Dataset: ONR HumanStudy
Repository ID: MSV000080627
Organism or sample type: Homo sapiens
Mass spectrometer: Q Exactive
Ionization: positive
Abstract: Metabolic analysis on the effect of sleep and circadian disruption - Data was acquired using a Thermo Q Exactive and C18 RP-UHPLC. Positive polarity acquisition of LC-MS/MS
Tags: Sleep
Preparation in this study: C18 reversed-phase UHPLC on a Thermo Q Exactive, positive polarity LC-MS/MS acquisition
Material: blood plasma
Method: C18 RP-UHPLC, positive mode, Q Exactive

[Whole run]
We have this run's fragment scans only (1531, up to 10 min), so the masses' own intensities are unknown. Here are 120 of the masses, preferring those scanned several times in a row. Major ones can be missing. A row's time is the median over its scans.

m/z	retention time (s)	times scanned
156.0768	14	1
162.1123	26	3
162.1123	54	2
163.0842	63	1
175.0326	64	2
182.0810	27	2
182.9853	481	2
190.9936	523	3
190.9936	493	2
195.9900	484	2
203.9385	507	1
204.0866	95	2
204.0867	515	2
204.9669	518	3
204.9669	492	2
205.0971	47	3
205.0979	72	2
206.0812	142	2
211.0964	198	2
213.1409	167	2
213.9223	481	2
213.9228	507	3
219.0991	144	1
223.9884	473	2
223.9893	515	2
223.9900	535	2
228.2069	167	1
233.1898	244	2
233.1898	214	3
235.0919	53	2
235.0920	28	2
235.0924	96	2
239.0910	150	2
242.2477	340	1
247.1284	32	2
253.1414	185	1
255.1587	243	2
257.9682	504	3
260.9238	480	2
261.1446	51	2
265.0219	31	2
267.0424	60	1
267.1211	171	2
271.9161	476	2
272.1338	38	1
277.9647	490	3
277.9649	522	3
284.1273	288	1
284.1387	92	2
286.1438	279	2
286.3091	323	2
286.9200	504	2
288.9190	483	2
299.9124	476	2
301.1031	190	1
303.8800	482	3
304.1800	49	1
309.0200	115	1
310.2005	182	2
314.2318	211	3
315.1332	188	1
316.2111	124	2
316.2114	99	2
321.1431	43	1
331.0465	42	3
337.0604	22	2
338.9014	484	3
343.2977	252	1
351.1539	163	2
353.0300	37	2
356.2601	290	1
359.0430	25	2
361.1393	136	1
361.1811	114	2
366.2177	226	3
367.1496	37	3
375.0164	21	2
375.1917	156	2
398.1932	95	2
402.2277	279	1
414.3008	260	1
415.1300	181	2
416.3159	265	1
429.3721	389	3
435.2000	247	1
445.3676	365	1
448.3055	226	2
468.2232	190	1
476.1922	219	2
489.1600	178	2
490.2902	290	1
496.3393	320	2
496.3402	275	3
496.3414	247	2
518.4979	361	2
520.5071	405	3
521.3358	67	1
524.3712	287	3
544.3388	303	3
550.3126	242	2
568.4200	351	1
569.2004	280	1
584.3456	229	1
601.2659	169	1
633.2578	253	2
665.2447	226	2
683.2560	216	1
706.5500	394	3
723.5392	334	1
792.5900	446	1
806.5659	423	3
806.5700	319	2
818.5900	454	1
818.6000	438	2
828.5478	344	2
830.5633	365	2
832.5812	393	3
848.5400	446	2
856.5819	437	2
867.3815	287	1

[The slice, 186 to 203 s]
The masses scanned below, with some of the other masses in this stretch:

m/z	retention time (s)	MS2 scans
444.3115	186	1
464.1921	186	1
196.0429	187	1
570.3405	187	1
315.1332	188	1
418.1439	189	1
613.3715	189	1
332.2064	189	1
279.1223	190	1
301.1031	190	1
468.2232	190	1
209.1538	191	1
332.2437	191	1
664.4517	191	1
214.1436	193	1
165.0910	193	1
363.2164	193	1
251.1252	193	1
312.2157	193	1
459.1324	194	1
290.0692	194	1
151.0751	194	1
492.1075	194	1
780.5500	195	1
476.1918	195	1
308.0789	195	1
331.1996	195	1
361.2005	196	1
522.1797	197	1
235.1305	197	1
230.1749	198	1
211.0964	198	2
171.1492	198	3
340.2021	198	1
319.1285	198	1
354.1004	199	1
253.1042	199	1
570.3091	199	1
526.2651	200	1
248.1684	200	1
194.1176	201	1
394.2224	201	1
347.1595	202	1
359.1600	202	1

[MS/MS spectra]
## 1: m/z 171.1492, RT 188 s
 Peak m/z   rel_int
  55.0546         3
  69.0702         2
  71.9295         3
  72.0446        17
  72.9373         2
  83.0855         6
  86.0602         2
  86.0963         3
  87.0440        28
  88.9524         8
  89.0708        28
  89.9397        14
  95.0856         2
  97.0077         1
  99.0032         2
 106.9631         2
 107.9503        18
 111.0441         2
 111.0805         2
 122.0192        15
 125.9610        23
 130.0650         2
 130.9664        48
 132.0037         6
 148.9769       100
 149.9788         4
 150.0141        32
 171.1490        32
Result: Best ion formula, uncertain: C9H19N2O+. Some main peaks are unassigned, so the spectrum may be mixed.

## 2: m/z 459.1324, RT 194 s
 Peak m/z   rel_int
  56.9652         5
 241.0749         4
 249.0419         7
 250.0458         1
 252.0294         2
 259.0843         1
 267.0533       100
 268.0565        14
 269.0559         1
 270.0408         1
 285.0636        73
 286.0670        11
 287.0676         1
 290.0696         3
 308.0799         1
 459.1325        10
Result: Formula candidates: C21H23N4O6S+, score 0.17. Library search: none.

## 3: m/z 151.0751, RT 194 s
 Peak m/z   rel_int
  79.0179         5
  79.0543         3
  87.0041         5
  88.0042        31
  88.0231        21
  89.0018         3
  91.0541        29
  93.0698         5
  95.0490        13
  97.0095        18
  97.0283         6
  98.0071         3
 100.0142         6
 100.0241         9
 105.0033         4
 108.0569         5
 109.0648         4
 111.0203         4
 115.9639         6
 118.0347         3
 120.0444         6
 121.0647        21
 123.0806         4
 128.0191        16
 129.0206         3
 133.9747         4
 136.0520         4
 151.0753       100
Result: Ion formula C9H11O2+; adduct and structure open. May be an in-source fragment.

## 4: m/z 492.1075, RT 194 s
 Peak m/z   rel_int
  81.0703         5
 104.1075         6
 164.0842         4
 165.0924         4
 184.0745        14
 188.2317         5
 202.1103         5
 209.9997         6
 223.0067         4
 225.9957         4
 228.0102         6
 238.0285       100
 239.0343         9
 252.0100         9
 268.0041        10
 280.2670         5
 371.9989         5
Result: By mass alone: 104.1075 C5H14NO+, 81.0703 C6H9+. No confident formula. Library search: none.

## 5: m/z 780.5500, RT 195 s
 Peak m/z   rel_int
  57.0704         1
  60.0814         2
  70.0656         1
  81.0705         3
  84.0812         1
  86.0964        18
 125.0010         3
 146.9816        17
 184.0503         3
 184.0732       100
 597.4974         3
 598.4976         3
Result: Likely formula C44H78NO8P ([M+H]+, ion C44H79NO8P+). Confidence 0.97.
Assigned peaks: 86.0964 C5H12N+; 184.0732 C5H15NO4P+

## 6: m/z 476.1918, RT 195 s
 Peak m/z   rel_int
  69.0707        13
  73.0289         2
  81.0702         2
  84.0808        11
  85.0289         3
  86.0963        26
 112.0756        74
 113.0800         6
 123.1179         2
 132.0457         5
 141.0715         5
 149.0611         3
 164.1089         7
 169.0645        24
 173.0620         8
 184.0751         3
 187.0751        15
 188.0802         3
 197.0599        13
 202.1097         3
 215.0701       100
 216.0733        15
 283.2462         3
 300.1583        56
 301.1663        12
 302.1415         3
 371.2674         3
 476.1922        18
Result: Likely formula C24H29NO9 ([M+H]+, ion C24H30NO9+). Confidence 0.84.
Assigned peaks: 69.0707 C5H9+; 84.0808 C5H10N+; 86.0963 C5H12N+; 112.0756 C6H10NO+; 169.0645 C12H9O+; 187.0751 C12H11O2+; 197.0599 C13H9O2+; 215.0701 C13H11O3+; 300.1583 C18H22NO3+; 301.1663 C18H23NO3+•; 476.1922 C24H30NO9+ precursor

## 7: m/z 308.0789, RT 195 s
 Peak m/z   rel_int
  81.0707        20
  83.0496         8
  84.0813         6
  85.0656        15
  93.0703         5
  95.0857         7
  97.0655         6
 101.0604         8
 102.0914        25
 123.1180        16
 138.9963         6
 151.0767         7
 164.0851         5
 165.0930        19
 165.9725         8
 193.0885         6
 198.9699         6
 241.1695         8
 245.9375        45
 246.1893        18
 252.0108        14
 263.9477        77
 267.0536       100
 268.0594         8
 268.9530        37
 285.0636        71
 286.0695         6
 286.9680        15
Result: By mass alone: 101.0604 C5H9O2+, 97.0655 C6H9O+, 95.0857 C7H11+, 85.0656 C5H9O+, 84.0813 C5H10N+, 83.0496 C5H7O+, 81.0707 C6H9+. No confident formula. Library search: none.

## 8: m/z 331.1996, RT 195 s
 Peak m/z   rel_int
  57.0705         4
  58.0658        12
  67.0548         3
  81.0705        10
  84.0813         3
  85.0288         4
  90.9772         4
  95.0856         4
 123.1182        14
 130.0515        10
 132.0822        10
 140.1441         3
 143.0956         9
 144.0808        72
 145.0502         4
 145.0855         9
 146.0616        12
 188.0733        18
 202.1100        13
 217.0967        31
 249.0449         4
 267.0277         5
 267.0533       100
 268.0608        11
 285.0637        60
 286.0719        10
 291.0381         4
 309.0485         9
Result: By mass alone: 81.0705 C6H9+, 58.0658 C3H8N+. No confident formula. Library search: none.

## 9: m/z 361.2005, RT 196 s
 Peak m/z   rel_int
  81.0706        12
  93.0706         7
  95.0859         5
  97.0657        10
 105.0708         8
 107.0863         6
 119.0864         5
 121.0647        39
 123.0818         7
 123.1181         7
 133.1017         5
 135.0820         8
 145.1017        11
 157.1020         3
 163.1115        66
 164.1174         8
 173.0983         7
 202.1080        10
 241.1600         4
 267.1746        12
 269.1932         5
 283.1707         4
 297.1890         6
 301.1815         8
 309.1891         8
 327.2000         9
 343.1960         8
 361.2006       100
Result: Tentatively Cortisone, CC12CCC(=O)C=C1CCC1C2C(=O)CC2(C)C1CCC2(O)C(=O)CO (C21H28O5, [M+H]+). Confidence 0.56.
Assigned peaks: 81.0706 C6H9+; 93.0706 C7H9+; 95.0859 C7H11+; 97.0657 C6H9O+; 105.0708 C8H9+; 107.0863 C8H11+; 119.0864 C9H11+; 121.0647 C8H9O+; 133.1017 C10H13+; 145.1017 C11H13+; 157.1020 C12H13+; 163.1115 C11H15O+; 241.1600 C17H21O+; 267.1746 C19H23O+ (C2H6O4 lost); 283.1707 C19H23O2+ (C2H6O3 lost); 361.2006 C21H29O5+ precursor
Structure candidates for C21H28O5 [M+H]+, most likely first: Cortisone, CC12CCC(=O)C=C1CCC1C2C(=O)CC2(C)C1CCC2(O)C(=O)CO, p=0.56; aldosterone hemiacetal, CC12CCC(=O)C=C1CCC1C2C2CC3(C(O)O2)C(C(=O)CO)CCC13, p=0.07; Cinerin ii, CC=CCC1=C(C)C(OC(=O)C2C(C=C(C)C(=O)OC)C2(C)C)CC1=O, p=0.04; CC12CCC(=O)C=C1CCC1C2C(=O)CC2(CO)C(C(=O)CO)CCC12 (in silico), p=0.03; something else, p=0.30

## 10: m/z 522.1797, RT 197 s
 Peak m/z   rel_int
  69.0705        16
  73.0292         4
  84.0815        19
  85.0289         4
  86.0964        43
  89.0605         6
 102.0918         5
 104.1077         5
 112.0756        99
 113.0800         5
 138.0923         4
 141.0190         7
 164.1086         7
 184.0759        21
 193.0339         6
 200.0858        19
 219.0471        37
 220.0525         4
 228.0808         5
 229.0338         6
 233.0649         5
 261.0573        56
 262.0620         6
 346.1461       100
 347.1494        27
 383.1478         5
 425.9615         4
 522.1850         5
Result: Neutral losses: C6H8O6 to 346.1461. Formula candidates: C25H32NO9S+, score 0.50. Assuming C25H32NO9S+: assigned product ions: 383.1478 C22H23O6+, 346.1461 C19H24NO3S+, 261.0573 C14H13O3S+, 233.0649 C9H13O7+, 229.0338 C9H9O7+, 228.0808 C17H10N+, 219.0471 C12H11O2S+, 193.0339 C6H9O7+, 184.0759 C12H10NO+, 141.0190 C6H5O4+, 112.0756 C6H10NO+, 104.1077 C5H14NO+, 102.0918 C5H12NO+, 89.0605 C4H9O2+, 86.0964 C5H12N+, 85.0289 C4H5O2+, 84.0815 C5H10N+, 69.0705 C5H9+. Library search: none.

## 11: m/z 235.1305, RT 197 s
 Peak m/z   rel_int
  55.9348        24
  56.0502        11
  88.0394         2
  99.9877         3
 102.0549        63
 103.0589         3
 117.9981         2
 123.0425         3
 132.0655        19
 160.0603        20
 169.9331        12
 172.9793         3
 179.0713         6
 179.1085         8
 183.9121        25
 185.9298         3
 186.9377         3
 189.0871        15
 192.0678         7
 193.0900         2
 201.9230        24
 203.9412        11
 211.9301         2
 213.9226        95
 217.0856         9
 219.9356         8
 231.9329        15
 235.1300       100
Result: Best ion formula, uncertain: C12H20NaO3+. This ion alone may not settle the call. Some main peaks are unassigned, so the spectrum may be mixed.

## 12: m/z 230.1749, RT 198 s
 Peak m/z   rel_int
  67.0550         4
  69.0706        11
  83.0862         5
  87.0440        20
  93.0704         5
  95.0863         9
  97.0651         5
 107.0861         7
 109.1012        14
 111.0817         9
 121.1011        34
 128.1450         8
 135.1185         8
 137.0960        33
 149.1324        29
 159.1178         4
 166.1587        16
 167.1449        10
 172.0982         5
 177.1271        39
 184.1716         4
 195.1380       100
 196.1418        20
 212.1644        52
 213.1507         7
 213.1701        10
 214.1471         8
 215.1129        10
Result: Ion formula C12H24NO3+; adduct and structure open. Confidence 1.00.
Assigned peaks: 67.0550 C5H7+; 69.0706 C5H9+; 83.0862 C6H11+; 87.0440 C4H7O2+; 93.0704 C7H9+; 95.0863 C7H11+; 97.0651 C6H9O+; 107.0861 C8H11+; 109.1012 C8H13+; 121.1011 C9H13+; 137.0960 C9H13O+; 149.1324 C11H17+; 166.1587 C11H20N+ (CH2O2 + H2O lost); 177.1271 C12H17O+ (2 H2O + NH3 lost); 195.1380 C12H19O2+ (H2O + NH3 lost); 212.1644 C12H22NO2+ (H2O lost)

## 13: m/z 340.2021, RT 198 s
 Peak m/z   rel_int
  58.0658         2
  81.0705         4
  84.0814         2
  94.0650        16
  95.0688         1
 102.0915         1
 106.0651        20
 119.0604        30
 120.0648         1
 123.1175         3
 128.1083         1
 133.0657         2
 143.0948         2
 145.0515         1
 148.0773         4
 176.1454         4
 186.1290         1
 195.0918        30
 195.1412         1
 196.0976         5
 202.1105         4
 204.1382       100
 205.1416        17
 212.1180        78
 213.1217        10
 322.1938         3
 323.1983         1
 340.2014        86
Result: Formula only (level 4): C20H25N3O2, [M+H]+.
Assigned peaks: 81.0705 C6H9+; 94.0650 C6H8N+; 106.0651 C7H8N+; 119.0604 C7H7N2+; 195.0918 C13H11N2+; 204.1382 C13H18NO+; 212.1180 C13H14N3+; 340.2014 C20H26N3O2+ precursor

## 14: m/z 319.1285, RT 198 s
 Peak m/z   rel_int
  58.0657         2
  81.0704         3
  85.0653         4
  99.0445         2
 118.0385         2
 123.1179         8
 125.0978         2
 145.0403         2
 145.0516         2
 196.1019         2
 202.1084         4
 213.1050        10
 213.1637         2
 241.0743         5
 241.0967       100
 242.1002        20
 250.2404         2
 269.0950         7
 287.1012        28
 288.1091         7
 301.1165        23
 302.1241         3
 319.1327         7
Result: Likely formula C16H18N2O5 ([M+H]+, ion C16H19N2O5+). Confidence 0.87.
Assigned peaks: 241.0967 C14H13N2O2+ (C2H6O3 lost); 287.1012 C15H15N2O4+ (CH4O lost); 301.1165 C16H17N2O4+ (H2O lost)

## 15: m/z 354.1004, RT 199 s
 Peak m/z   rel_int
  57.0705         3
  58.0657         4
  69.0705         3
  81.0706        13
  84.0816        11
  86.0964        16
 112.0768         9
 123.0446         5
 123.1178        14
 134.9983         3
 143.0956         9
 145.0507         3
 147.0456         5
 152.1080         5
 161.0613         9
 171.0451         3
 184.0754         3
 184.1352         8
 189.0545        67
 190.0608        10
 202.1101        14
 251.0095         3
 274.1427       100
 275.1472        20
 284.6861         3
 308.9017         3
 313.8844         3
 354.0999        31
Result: Likely formula C16H19NO6S ([M+H]+, ion C16H20NO6S+). A better scan would help confirm this. Confidence 0.90.
Assigned peaks: 81.0706 C6H9+; 84.0816 C5H10N+; 86.0964 C5H12N+; 123.0446 C7H7O2+; 189.0545 C11H9O3+; 274.1427 C16H20NO3+ (SO3 lost); 354.0999 C16H20NO6S+ precursor
Structure candidates for C16H19NO6S [M+H]+, most likely first: O=C(C=CC=Cc1ccc(OS(=O)(=O)O)c(O)c1)N1CCCCC1 (in silico), p=0.05; O=C(C=CC=Cc1ccc(O)c(OS(=O)(=O)O)c1)N1CCCCC1 (in silico), p=0.05; something else, p=0.90

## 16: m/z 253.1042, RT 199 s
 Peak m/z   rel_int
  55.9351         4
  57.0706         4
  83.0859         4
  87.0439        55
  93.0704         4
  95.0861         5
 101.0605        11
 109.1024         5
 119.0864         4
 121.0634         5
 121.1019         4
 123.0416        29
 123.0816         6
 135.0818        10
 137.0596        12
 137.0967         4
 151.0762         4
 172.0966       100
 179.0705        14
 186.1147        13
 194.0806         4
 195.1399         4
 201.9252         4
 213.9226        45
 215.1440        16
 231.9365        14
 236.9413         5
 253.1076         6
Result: Best ion formula, uncertain: C11H18NaO5+. This ion alone may not settle the call. Some main peaks are unassigned, so the spectrum may be mixed.

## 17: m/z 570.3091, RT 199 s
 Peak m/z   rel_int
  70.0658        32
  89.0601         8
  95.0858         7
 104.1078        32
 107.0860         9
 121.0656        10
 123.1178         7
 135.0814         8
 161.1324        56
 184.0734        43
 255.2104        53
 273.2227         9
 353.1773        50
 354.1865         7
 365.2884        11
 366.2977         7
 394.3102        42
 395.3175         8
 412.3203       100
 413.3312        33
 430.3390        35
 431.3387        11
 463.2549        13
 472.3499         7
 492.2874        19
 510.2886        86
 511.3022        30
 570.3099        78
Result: Neutral losses: C2H4O2 to 510.2886. By mass alone: 161.1324 C12H17+, 121.0656 C8H9O+, 107.0860 C8H11+, 104.1078 C5H14NO+, 95.0858 C7H11+, 89.0601 C4H9O2+, 70.0658 C4H8N+. No confident formula. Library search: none.

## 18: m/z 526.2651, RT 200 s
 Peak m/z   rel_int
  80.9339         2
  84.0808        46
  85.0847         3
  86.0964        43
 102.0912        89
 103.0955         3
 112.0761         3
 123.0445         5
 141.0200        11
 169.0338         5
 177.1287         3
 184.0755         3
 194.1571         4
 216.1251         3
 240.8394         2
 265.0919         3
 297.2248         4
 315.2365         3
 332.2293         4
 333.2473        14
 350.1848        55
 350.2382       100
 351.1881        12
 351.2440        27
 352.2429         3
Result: Best ion formula, uncertain: C26H40NO10+. This spectrum alone may not be enough to confirm it.

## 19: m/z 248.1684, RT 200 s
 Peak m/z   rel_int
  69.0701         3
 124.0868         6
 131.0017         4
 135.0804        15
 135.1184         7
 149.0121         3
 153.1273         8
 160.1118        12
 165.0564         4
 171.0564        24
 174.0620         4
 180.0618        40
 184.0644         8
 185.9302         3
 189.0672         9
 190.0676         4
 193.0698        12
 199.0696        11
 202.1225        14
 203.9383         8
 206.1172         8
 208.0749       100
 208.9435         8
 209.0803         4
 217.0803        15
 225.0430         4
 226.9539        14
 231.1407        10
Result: Neutral losses: NH3 to 231.1407. No confident formula. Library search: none.

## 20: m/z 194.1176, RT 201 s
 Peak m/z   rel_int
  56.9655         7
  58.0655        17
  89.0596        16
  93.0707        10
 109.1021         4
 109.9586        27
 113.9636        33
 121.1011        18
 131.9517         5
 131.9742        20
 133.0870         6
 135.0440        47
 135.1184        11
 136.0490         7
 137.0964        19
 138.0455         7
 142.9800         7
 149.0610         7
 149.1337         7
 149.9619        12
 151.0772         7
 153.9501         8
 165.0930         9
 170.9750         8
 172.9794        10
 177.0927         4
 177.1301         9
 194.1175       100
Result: Best ion formula, uncertain: C11H16NO2+.

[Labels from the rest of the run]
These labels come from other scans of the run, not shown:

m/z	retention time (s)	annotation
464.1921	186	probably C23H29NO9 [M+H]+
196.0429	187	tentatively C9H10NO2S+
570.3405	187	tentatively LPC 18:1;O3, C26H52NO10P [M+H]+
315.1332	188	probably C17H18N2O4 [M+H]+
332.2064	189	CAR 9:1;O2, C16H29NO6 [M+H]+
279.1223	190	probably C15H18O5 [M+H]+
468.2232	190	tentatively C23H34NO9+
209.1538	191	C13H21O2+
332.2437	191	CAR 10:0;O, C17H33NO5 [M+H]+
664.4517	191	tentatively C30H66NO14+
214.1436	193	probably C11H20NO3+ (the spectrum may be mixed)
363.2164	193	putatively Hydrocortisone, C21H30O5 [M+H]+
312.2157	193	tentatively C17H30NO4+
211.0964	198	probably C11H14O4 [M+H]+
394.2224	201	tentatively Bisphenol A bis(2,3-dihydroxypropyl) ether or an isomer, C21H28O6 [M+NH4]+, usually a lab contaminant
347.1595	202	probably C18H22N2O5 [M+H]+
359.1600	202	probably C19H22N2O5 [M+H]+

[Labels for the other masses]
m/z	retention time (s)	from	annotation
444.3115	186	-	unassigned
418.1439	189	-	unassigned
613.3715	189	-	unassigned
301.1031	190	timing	probably [M+Na]+ of the molecule that gives 279.1223 (C15H18O5)
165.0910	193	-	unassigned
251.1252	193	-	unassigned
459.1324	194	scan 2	unassigned
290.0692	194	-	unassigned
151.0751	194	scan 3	probably C9H11O2+
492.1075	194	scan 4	unassigned
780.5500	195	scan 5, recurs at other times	probably C44H78NO8P [M+H]+ (perhaps background, or a peak's tail)
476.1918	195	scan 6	probably C24H29NO9 [M+H]+
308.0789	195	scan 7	unassigned
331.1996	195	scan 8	unassigned
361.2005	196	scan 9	tentatively Cortisone, C21H28O5 [M+H]+
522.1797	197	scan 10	unassigned
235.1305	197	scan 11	tentatively C12H20NaO3+ (the spectrum may be mixed)
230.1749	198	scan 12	C12H24NO3+
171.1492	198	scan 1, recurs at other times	tentatively C9H19N2O+ (the spectrum may be mixed) (perhaps background, or a peak's tail)
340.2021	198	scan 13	probably C20H25N3O2 [M+H]+
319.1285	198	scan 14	probably C16H18N2O5 [M+H]+
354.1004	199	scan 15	probably C16H19NO6S [M+H]+
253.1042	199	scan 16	tentatively C11H18NaO5+ (the spectrum may be mixed)
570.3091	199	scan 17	unassigned
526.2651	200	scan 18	tentatively C26H40NO10+
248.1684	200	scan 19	unassigned
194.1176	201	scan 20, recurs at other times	tentatively C11H16NO2+ (perhaps background, or a peak's tail)

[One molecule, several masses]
- At 190 s, 2 masses probably come from one molecule, C15H18O5: 279.1223 [M+H]+ and 301.1031 [M+Na]+.